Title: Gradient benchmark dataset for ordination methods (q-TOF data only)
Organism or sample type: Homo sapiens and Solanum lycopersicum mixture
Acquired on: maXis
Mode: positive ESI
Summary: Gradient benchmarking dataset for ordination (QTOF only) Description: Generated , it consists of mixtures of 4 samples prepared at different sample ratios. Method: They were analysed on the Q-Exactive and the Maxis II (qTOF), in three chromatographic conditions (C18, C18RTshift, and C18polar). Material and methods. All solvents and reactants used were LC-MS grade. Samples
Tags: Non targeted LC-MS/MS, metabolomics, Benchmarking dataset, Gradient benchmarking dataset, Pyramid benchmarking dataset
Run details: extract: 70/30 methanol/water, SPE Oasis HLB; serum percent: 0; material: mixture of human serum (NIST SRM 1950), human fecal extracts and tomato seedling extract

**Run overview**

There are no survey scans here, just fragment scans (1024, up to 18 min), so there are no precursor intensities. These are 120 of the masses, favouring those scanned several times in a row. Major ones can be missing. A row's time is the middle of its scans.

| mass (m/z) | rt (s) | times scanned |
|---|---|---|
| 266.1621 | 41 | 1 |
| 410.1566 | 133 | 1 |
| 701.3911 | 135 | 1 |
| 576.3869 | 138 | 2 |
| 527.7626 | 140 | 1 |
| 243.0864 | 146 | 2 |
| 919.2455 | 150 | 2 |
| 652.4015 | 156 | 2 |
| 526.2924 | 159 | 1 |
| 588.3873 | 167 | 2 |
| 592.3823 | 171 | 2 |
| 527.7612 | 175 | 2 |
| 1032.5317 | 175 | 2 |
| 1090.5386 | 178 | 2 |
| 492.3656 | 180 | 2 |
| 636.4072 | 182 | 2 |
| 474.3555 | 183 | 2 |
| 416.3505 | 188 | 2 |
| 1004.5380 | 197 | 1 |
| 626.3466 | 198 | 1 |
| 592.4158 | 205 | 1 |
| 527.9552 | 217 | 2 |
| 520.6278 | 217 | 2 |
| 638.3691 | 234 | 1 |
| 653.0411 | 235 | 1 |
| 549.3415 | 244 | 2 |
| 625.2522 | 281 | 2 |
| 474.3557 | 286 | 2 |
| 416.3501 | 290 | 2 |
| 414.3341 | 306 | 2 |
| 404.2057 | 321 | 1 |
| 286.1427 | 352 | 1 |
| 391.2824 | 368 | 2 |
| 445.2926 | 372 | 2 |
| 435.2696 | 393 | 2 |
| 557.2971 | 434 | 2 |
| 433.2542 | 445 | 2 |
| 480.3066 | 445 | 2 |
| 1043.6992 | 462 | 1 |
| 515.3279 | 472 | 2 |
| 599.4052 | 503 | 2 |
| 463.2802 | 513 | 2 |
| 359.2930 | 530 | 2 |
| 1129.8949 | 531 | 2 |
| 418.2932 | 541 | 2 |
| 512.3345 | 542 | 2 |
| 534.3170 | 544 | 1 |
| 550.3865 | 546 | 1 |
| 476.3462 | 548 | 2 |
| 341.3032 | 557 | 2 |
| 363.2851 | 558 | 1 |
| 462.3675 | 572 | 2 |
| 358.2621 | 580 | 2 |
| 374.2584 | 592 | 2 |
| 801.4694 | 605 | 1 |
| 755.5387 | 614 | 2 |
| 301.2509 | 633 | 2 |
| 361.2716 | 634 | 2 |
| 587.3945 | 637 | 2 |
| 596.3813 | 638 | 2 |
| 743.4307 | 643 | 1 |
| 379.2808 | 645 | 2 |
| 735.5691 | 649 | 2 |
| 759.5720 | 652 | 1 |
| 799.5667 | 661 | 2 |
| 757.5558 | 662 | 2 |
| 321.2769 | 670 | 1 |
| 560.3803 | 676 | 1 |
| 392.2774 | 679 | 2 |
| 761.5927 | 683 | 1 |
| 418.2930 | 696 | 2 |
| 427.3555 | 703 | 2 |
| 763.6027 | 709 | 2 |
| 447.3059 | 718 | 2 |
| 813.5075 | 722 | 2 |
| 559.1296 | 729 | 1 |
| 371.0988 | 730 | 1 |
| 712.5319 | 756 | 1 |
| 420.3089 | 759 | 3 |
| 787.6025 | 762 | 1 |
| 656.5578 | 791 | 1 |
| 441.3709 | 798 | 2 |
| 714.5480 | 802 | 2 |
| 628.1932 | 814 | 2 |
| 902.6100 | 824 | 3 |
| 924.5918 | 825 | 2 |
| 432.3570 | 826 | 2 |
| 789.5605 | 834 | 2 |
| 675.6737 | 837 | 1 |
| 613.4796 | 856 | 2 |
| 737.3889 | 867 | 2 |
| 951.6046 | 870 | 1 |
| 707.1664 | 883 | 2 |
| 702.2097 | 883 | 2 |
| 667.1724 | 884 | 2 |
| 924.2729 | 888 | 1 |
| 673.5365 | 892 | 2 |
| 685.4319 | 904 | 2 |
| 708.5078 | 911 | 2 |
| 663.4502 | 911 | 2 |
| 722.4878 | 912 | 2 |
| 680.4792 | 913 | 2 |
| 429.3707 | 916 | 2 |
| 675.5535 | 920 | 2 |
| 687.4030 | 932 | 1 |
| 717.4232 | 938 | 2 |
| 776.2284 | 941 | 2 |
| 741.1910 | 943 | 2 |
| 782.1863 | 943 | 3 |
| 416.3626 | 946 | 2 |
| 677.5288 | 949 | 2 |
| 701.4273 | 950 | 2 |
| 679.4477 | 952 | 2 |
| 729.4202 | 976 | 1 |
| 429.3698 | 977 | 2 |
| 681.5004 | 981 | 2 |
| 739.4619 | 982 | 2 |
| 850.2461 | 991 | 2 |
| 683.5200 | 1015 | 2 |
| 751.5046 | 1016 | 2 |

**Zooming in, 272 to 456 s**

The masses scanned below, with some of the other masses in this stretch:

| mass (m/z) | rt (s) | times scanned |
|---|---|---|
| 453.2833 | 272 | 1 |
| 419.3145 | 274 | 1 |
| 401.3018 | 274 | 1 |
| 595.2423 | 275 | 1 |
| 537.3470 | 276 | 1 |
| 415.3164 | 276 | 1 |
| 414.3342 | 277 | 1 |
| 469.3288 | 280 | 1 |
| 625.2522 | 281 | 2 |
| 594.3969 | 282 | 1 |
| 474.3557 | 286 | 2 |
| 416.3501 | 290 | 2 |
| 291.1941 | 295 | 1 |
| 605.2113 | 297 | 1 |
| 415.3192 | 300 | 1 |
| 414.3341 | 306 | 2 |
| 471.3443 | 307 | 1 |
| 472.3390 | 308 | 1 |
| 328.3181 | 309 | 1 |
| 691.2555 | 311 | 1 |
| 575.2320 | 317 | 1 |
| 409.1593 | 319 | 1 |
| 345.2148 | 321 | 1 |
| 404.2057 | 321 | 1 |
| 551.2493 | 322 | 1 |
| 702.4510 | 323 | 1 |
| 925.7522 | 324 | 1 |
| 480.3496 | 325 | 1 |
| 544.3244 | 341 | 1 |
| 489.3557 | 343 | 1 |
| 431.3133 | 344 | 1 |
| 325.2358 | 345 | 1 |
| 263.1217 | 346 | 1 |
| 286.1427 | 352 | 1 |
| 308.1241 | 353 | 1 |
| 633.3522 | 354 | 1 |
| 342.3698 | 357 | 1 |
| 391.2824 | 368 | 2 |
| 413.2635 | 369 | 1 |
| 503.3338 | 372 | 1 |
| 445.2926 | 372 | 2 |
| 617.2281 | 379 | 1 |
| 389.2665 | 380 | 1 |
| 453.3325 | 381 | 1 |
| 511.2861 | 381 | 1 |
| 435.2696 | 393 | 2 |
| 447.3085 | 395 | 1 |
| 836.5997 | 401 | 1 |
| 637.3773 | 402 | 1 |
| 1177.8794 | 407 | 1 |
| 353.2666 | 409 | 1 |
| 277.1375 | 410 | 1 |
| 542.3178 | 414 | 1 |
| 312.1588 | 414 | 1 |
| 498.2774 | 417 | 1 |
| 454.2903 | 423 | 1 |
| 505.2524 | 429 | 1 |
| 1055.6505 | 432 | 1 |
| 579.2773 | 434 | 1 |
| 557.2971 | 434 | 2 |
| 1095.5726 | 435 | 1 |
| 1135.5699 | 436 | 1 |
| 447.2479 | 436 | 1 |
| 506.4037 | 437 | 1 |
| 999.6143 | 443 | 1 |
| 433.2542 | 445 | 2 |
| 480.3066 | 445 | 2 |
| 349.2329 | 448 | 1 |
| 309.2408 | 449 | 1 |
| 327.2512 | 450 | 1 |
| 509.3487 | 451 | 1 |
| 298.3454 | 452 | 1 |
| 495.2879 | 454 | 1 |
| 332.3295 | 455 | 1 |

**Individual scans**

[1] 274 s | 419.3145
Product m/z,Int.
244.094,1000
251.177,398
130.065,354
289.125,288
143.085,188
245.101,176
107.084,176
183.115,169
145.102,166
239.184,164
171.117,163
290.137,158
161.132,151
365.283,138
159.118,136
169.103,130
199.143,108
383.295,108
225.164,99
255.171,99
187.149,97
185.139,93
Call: Best ion formula, uncertain: C26H43O4+. A better scan would help confirm this. Much of the strong signal is not assigned to this ion.

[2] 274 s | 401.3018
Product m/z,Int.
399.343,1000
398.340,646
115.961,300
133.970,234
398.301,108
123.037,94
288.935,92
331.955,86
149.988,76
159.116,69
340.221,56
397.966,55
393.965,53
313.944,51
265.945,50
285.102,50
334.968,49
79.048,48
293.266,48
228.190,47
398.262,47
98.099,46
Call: Best ion formula, uncertain: C26H41O3+. A better scan would help confirm this. Much of the strong signal is not assigned to this ion.

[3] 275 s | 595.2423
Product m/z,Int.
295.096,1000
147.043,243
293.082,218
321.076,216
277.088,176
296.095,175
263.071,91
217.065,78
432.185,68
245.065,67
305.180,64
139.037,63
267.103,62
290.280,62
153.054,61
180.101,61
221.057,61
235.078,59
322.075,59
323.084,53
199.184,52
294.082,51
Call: Likely formula C35H34N2O7 ([M+H]+, ion C35H35N2O7+). A better scan would help confirm this.
Candidates for C35H34N2O7 [M+H]+, with the chance of each: COc1cc(C2Oc3ccc(C=CC(=O)NCCc4ccc(O)cc4)cc3C2C(=O)NCCc2ccc(O)cc2)ccc1O, p=0.26; COc1cc(C=CC(=O)NCCc2ccc(O)cc2)cc2c1OC(c1ccc(O)cc1)C2C(=O)NCCc1ccc(O)cc1 (in silico), p=0.05; not listed, p=0.69
Peaks: 321.076: C19H13O5+; 295.096: C18H15O4+; 293.082: C21H11NO+•; 277.088: C21H11N+•; 245.065: C10H13O7+; 217.065: C16H9O+; 180.101: C10H14NO2+; 153.054: C8H9O3+; 147.043: C9H7O2+

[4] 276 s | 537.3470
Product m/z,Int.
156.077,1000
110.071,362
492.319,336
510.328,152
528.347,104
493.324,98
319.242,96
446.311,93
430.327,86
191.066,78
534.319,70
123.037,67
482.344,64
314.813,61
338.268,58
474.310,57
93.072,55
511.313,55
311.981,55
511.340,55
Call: Small ions: 156.077 C6H10N3O2+, 110.071 C5H8N3+. No formula scored well. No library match.

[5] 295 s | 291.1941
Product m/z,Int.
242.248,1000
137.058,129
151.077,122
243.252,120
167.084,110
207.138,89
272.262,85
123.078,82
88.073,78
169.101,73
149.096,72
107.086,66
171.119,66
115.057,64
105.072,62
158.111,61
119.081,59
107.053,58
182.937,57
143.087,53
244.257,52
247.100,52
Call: Best ion formula, uncertain: C18H27O3+. This spectrum alone may not be enough to confirm it. Much of the strong signal is not assigned to this ion.

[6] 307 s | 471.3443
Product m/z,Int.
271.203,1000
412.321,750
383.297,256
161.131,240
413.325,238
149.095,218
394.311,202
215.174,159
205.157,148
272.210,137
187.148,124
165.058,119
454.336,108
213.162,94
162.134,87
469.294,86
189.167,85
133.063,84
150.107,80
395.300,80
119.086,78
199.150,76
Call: Best ion formula, uncertain: C30H47O4+. Much of the strong signal is not assigned to this ion.

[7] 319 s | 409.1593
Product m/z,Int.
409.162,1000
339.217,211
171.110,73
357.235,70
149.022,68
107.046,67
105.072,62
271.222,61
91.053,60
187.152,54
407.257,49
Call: Ion formula C22H26NaO6+; adduct and structure open. Another ion of the same compound would help confirm this.

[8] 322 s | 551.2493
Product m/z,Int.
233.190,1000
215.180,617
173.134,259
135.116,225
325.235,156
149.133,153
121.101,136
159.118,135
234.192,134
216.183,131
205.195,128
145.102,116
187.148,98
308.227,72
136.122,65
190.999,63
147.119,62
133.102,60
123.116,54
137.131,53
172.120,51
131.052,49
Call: Tentatively the lipid SQMG 16:3 (C25H42O11S, [M+H]+).
Peaks: 233.190: C16H25O+; 215.180: C16H23+; 205.195: C15H25+; 187.148: C14H19+; 135.116: C10H15+; 131.052: C6H11OS+; 123.116: C9H15+; 121.101: C9H13+

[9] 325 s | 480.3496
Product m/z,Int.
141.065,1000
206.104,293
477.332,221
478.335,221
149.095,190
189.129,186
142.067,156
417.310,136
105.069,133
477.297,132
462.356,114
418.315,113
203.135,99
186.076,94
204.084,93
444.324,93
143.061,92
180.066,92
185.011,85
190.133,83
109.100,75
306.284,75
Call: Small ions: 105.069 C8H9+. No formula scored well. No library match.

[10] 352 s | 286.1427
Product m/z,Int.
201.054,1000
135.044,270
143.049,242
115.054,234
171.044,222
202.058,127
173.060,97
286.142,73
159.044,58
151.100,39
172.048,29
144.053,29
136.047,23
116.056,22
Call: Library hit: Piperine; C17H19NO3; [M+H]+; O=C(C=CC=Cc1ccc2c(c1)OCO2)N1CCCCC1. (Alkaloids and derivatives).
Peaks: 286.142: C17H20NO3+ (precursor); 201.054: C12H9O3+ from *C(=O)C=CC=Cc1ccc2c(c1)OCO2; 173.060: C11H9O2+ from *C=CC=Cc1ccc2c(c1)OCO2; 171.044: C11H7O2+; 159.044: C10H7O2+; 143.049: C10H7O+; 135.044: C8H7O2+; 115.054: C9H7+

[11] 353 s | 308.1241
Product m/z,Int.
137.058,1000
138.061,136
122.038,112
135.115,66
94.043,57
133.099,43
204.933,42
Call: Appears at about the same time as scan 10, and together they fit one molecule, C17H19NO3, as [M+H]+ there and [M+Na]+ here. The ion is then C17H19NNaO3+.

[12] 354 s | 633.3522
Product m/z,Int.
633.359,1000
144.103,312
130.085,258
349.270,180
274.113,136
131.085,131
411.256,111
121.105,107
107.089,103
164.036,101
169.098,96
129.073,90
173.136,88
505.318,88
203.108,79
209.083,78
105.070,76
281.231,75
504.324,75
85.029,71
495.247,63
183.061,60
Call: Small ions: 131.085 C10H11+, 105.070 C8H9+, 85.029 C4H5O2+. No formula scored well. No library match.

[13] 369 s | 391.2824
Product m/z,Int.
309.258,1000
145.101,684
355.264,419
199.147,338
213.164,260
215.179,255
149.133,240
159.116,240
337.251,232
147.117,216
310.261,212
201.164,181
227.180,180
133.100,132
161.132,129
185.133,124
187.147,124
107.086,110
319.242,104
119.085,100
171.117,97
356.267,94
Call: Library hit: 12-Ketolithocholic acid; C24H38O4; [M+H]+; C12CCC3CC(O)CCC3(C)C1CC(=O)C1(C)C(C(C)CCC(=O)O)CCC21. Isomers are not excluded. Class: Steroids and steroid derivatives.
Peaks: 355.264: C24H35O2+ loss of 2 H2O; 337.251: C24H33O+ loss of 3 H2O; 319.242: C24H31+; 309.258: C23H33+; 227.180: C17H23+; 215.179: C16H23+; 213.164: C16H21+; 201.164: C15H21+; 199.147: C15H19+; 187.147: C14H19+; 185.133: C14H17+; 171.117: C13H15+; 161.132: C12H17+; 159.116: C12H15+; 149.133: C11H17+; 147.117: C11H15+; 145.101: C11H13+; 133.100: C10H13+; 119.085: C9H11+; 107.086: C8H11+

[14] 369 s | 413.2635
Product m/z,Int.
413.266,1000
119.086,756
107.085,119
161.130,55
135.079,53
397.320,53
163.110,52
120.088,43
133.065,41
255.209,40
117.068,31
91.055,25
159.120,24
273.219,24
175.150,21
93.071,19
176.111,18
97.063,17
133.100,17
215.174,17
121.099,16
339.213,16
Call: Appears at about the same time as scan 13, and together they fit one molecule, C24H38O4, as [M+H]+ there and [M+Na]+ here. Going by this scan only: Tentatively 7alpha-hydroxy-3-oxo-5beta-cholan-24-oate, CC(CCC(=O)O)C1CCC2C3C(O)CC4CC(=O)CCC4(C)C3CCC12C or a related isomer (C24H38O4, [M+Na]+).
Candidates for C24H38O4 [M+Na]+, with the chance of each: 7alpha-hydroxy-3-oxo-5beta-cholan-24-oate, CC(CCC(=O)O)C1CCC2C3C(O)CC4CC(=O)CCC4(C)C3CCC12C, p=0.25; CC(CCC(=O)O)C1CCC2C3CC(=O)C4CC(O)CCC4(C)C3CCC12C, p=0.17; Apocholic acid, CC(CCC(=O)O)C1CCC2=C3CCC4CC(O)CCC4(C)C3CC(O)C21C, p=0.13; 3beta-Hydroxy-11-oxo-5beta-cholan-24-oic Acid, CC(CCC(=O)O)C1CCC2C3CCC4CC(O)CCC4(C)C3C(=O)CC12C, p=0.07; not listed, p=0.38
Peaks: 413.266: C24H38NaO4+ (precursor); 135.079: C7H12NaO+; 133.065: C9H9O+; 119.086: C9H11+; 107.085: C8H11+

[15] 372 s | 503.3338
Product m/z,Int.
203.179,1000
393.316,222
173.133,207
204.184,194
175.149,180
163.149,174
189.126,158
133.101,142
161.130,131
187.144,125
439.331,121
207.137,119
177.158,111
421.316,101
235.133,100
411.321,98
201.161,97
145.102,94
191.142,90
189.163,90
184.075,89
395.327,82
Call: Ion formula C30H47O6+; adduct and structure open. A better scan would help confirm this.
Candidates for C30H46O6 [M+H]+, with the chance of each: Medicagenic acid, CC1(C)CCC2(C(=O)O)CCC3(C)C(=CCC4C5(C)CC(O)C(O)C(C)(C(=O)O)C5CCC43C)C2C1, p=0.23; not listed, p=0.77
Peaks: 235.133: C14H19O3+; 207.137: C13H19O2+; 203.179: C15H23+; 191.142: C13H19O+; 189.163: C14H21+; 189.126: C13H17O+; 175.149: C13H19+; 163.149: C12H19+; 133.101: C10H13+

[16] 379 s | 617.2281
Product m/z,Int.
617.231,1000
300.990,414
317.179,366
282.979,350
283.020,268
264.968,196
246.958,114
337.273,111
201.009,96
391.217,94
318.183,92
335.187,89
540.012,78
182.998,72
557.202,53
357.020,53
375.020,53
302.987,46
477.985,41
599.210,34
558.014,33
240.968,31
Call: Formula candidates: C26H41N4O9S2+, score 0.13. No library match.

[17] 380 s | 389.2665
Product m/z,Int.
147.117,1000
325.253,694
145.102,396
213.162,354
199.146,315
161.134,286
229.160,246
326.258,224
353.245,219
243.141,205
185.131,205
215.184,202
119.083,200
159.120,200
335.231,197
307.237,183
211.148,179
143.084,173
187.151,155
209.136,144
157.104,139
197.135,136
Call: Ion formula C24H37O4+; adduct and structure open. A better scan would help confirm this.

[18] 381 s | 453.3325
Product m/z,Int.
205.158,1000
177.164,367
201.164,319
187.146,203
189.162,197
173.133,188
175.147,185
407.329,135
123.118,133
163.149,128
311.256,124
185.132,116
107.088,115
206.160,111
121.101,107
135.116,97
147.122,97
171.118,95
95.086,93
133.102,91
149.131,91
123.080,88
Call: Best ion formula, uncertain: C30H45O3+. A better scan would help confirm this.
Peaks: 407.329: C29H43O+ loss of CH2O2; 205.158: C14H21O+; 185.132: C14H17+; 177.164: C13H21+; 175.147: C13H19+; 163.149: C12H19+; 149.131: C11H17+; 135.116: C10H15+; 123.080: C8H11O+; 121.101: C9H13+; 95.086: C7H11+

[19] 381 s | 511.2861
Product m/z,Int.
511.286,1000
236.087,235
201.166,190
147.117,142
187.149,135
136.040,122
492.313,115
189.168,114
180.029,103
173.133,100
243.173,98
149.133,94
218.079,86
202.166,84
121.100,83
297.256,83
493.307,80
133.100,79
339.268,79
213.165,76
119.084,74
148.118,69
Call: Small ions: 173.133 C13H17+, 149.133 C11H17+, 147.117 C11H15+, 121.100 C9H13+. No formula scored well. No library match.

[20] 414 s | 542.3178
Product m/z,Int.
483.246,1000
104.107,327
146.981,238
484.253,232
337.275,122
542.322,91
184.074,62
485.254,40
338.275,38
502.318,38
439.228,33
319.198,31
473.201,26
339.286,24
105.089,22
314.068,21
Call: Likely formula C26H50NO7P ([M+Na]+, ion C26H50NNaO7P+). Class: Glycerophospholipids.
Peaks: 542.322: C26H50NNaO7P+ (precursor); 483.246: C23H41NaO7P+ loss of C3H9N; 337.275: C21H37O3+; 146.981: C2H5NaO4P+; 104.107: C5H14NO+

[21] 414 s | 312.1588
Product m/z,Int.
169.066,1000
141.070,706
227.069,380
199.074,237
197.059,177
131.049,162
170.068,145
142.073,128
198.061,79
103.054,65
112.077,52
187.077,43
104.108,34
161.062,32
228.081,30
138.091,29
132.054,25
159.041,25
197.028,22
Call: Small ions: 141.070 C11H9+, 103.054 C8H7+. No formula scored well. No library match.

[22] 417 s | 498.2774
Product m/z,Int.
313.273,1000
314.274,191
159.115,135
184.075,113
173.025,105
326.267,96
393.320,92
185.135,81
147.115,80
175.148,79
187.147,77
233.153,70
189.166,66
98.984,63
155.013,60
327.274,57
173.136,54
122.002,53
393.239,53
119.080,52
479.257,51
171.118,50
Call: Tentatively the lipid LPS 16:0 (C22H44NO9P, [M+H]+). A better scan would help confirm this.
Peaks: 393.320: C21H45O6+; 393.239: C19H38O6P+; 313.273: C19H37O3+; 233.153: C15H21O2+; 187.147: C14H19+; 184.075: C12H10NO+; 175.148: C13H19+; 98.984: H4O4P+

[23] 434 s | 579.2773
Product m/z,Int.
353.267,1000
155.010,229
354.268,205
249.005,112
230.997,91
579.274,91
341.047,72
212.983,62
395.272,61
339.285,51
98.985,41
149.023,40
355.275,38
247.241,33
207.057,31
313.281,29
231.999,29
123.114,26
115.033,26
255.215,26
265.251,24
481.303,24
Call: Tentatively the lipid SQMG 16:0 (C25H48O11S, [M+Na]+).
Peaks: 579.274: C25H48NaO11S+ (precursor); 353.267: C21H37O4+; 339.285: C19H40NaO3+; 249.005: C8H9O7S+

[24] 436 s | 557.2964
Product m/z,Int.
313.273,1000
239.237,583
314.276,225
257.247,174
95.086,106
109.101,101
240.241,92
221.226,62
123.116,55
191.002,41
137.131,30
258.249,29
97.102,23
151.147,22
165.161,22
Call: Comes out with scan 23, and together they fit one molecule, C25H48O11S, as [M+Na]+ there and [M+H]+ here. Tentatively the lipid SQMG 16:0 (C25H48O11S, [M+H]+).
Peaks: 313.273: C19H37O3+; 257.247: C16H33O2+; 239.237: C16H31O+; 221.226: C16H29+; 191.002: C6H7O5S+; 123.116: C9H15+; 109.101: C8H13+; 95.086: C7H11+

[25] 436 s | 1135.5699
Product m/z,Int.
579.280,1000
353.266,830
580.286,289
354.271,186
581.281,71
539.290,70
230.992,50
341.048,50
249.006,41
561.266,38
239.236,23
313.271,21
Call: Appears at about the same time as scan 23, and the two masses fit one molecule, C25H48O11S, as [M+Na]+ there and [2M+Na]+ here. That would make the ion C50H96NaO22S2+.

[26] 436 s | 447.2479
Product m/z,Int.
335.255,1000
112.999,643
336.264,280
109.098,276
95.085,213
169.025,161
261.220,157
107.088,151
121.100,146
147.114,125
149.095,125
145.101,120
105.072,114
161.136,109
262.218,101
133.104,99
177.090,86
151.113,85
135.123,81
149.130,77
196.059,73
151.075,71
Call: Ion formula C22H40O7P+; adduct and structure open. A better scan would help confirm this.

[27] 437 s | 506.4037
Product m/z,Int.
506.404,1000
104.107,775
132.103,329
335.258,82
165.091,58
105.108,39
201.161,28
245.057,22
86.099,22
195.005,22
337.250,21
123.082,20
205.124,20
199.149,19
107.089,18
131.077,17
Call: Small ions: 165.091 C10H13O2+, 104.107 C5H14NO+. No formula scored well. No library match.

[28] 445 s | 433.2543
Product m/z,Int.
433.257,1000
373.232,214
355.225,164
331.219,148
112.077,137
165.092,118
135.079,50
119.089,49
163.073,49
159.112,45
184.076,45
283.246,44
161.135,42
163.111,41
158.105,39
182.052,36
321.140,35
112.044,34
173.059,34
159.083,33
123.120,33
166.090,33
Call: Best ion formula, uncertain: C23H38NaO6+. A better scan would help confirm this.

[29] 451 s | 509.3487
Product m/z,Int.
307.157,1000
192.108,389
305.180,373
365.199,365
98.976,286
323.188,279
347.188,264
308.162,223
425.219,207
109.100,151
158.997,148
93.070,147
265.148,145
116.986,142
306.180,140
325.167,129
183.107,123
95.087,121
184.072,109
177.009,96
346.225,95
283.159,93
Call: Small ions: 93.070 C7H9+. No formula scored well. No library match.

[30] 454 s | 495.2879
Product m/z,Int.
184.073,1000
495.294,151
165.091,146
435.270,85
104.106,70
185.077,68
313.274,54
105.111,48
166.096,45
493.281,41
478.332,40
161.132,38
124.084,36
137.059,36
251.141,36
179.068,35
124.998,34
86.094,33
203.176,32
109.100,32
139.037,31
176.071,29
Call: Small ions: 165.091 C10H13O2+, 104.106 C5H14NO+. No formula scored well. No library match.

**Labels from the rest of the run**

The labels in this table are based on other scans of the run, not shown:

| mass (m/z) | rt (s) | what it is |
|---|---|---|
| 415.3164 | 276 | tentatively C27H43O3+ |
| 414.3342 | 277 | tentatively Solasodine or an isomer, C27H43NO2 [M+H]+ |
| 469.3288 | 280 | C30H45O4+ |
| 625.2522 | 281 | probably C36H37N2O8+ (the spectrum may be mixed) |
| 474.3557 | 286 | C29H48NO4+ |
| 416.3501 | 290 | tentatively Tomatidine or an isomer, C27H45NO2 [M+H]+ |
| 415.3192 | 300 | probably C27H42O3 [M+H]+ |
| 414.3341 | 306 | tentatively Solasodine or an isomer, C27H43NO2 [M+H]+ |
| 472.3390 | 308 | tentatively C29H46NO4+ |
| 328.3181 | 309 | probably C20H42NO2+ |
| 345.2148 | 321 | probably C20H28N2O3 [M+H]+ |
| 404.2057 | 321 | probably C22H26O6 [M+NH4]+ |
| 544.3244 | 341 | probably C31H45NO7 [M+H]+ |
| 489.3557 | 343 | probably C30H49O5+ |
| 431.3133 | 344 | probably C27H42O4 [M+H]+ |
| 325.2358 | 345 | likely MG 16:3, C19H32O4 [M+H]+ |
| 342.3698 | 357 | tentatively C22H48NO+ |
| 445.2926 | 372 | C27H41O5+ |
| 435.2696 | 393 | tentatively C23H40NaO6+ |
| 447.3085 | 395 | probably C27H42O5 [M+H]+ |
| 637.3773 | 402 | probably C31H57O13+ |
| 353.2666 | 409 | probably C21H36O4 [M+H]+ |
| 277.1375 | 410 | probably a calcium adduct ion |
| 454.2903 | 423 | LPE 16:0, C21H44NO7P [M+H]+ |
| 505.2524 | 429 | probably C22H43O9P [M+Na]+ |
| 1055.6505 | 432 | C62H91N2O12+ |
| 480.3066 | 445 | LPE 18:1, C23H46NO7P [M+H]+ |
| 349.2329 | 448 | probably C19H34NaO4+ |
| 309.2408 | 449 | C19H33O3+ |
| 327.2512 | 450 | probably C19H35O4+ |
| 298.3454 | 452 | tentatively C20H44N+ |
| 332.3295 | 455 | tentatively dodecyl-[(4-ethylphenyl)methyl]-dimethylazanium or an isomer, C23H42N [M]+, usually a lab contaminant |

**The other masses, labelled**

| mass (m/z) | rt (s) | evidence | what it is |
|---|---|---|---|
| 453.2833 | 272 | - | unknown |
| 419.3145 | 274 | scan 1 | tentatively C26H43O4+ (the spectrum may be mixed) |
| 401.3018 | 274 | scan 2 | tentatively C26H41O3+ (the spectrum may be mixed) |
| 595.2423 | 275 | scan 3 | probably C35H34N2O7 [M+H]+ |
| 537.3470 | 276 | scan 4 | unknown |
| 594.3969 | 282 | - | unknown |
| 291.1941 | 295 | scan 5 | tentatively C18H27O3+ (the spectrum may be mixed) |
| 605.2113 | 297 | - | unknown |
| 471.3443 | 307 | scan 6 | tentatively C30H47O4+ (the spectrum may be mixed) |
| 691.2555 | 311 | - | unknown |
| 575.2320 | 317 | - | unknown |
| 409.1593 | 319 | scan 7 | probably C22H26NaO6+ |
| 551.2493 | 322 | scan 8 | tentatively SQMG 16:3, C25H42O11S [M+H]+ |
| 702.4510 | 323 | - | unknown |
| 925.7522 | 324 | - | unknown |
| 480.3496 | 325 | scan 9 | unknown |
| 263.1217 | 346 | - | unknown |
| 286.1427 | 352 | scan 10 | putatively Piperine, C17H19NO3 [M+H]+ |
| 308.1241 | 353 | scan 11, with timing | probably [M+Na]+ of the molecule that gives 286.1427 (putatively Piperine) |
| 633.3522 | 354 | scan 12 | unknown |
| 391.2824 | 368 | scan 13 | putatively 12-Ketolithocholic acid, C24H38O4 [M+H]+ |
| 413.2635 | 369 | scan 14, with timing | tentatively 7alpha-hydroxy-3-oxo-5beta-cholan-24-oate or an isomer, C24H38O4 [M+Na]+, though it may just be [M+Na]+ of the molecule that gives 391.2824 (putatively 12-Ketolithocholic acid) |
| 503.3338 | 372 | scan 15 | probably C30H47O6+ |
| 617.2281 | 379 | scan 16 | unknown |
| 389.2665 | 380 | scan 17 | probably C24H37O4+ |
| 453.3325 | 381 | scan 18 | tentatively C30H45O3+ |
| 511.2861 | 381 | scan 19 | unknown |
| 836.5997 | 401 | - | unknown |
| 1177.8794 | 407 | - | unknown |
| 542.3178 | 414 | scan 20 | probably C26H50NO7P [M+Na]+ |
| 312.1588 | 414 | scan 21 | unknown |
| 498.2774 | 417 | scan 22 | tentatively LPS 16:0, C22H44NO9P [M+H]+ |
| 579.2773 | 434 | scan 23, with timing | probably [M+Na]+ of the molecule that gives 557.2971 (tentatively SQMG 16:0) |
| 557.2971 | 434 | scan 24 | tentatively SQMG 16:0, C25H48O11S [M+H]+ |
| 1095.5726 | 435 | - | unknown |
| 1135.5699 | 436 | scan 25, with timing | probably [2M+Na]+ of the molecule that gives 557.2971 (tentatively SQMG 16:0) |
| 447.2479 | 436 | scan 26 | probably C22H40O7P+ |
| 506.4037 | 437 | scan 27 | unknown |
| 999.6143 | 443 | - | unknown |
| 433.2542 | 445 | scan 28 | tentatively C23H38NaO6+ |
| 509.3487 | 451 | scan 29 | unknown |
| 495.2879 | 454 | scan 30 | unknown |

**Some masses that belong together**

- At 352 s, 2 masses probably come from one molecule, putatively Piperine (C17H19NO3): 286.1427 [M+H]+ and 308.1241 [M+Na]+.
- At 434 s, 3 masses probably come from one molecule, tentatively SQMG 16:0 (C25H48O11S): 557.2971 [M+H]+, 579.2773 [M+Na]+ and 1135.5699 [2M+Na]+.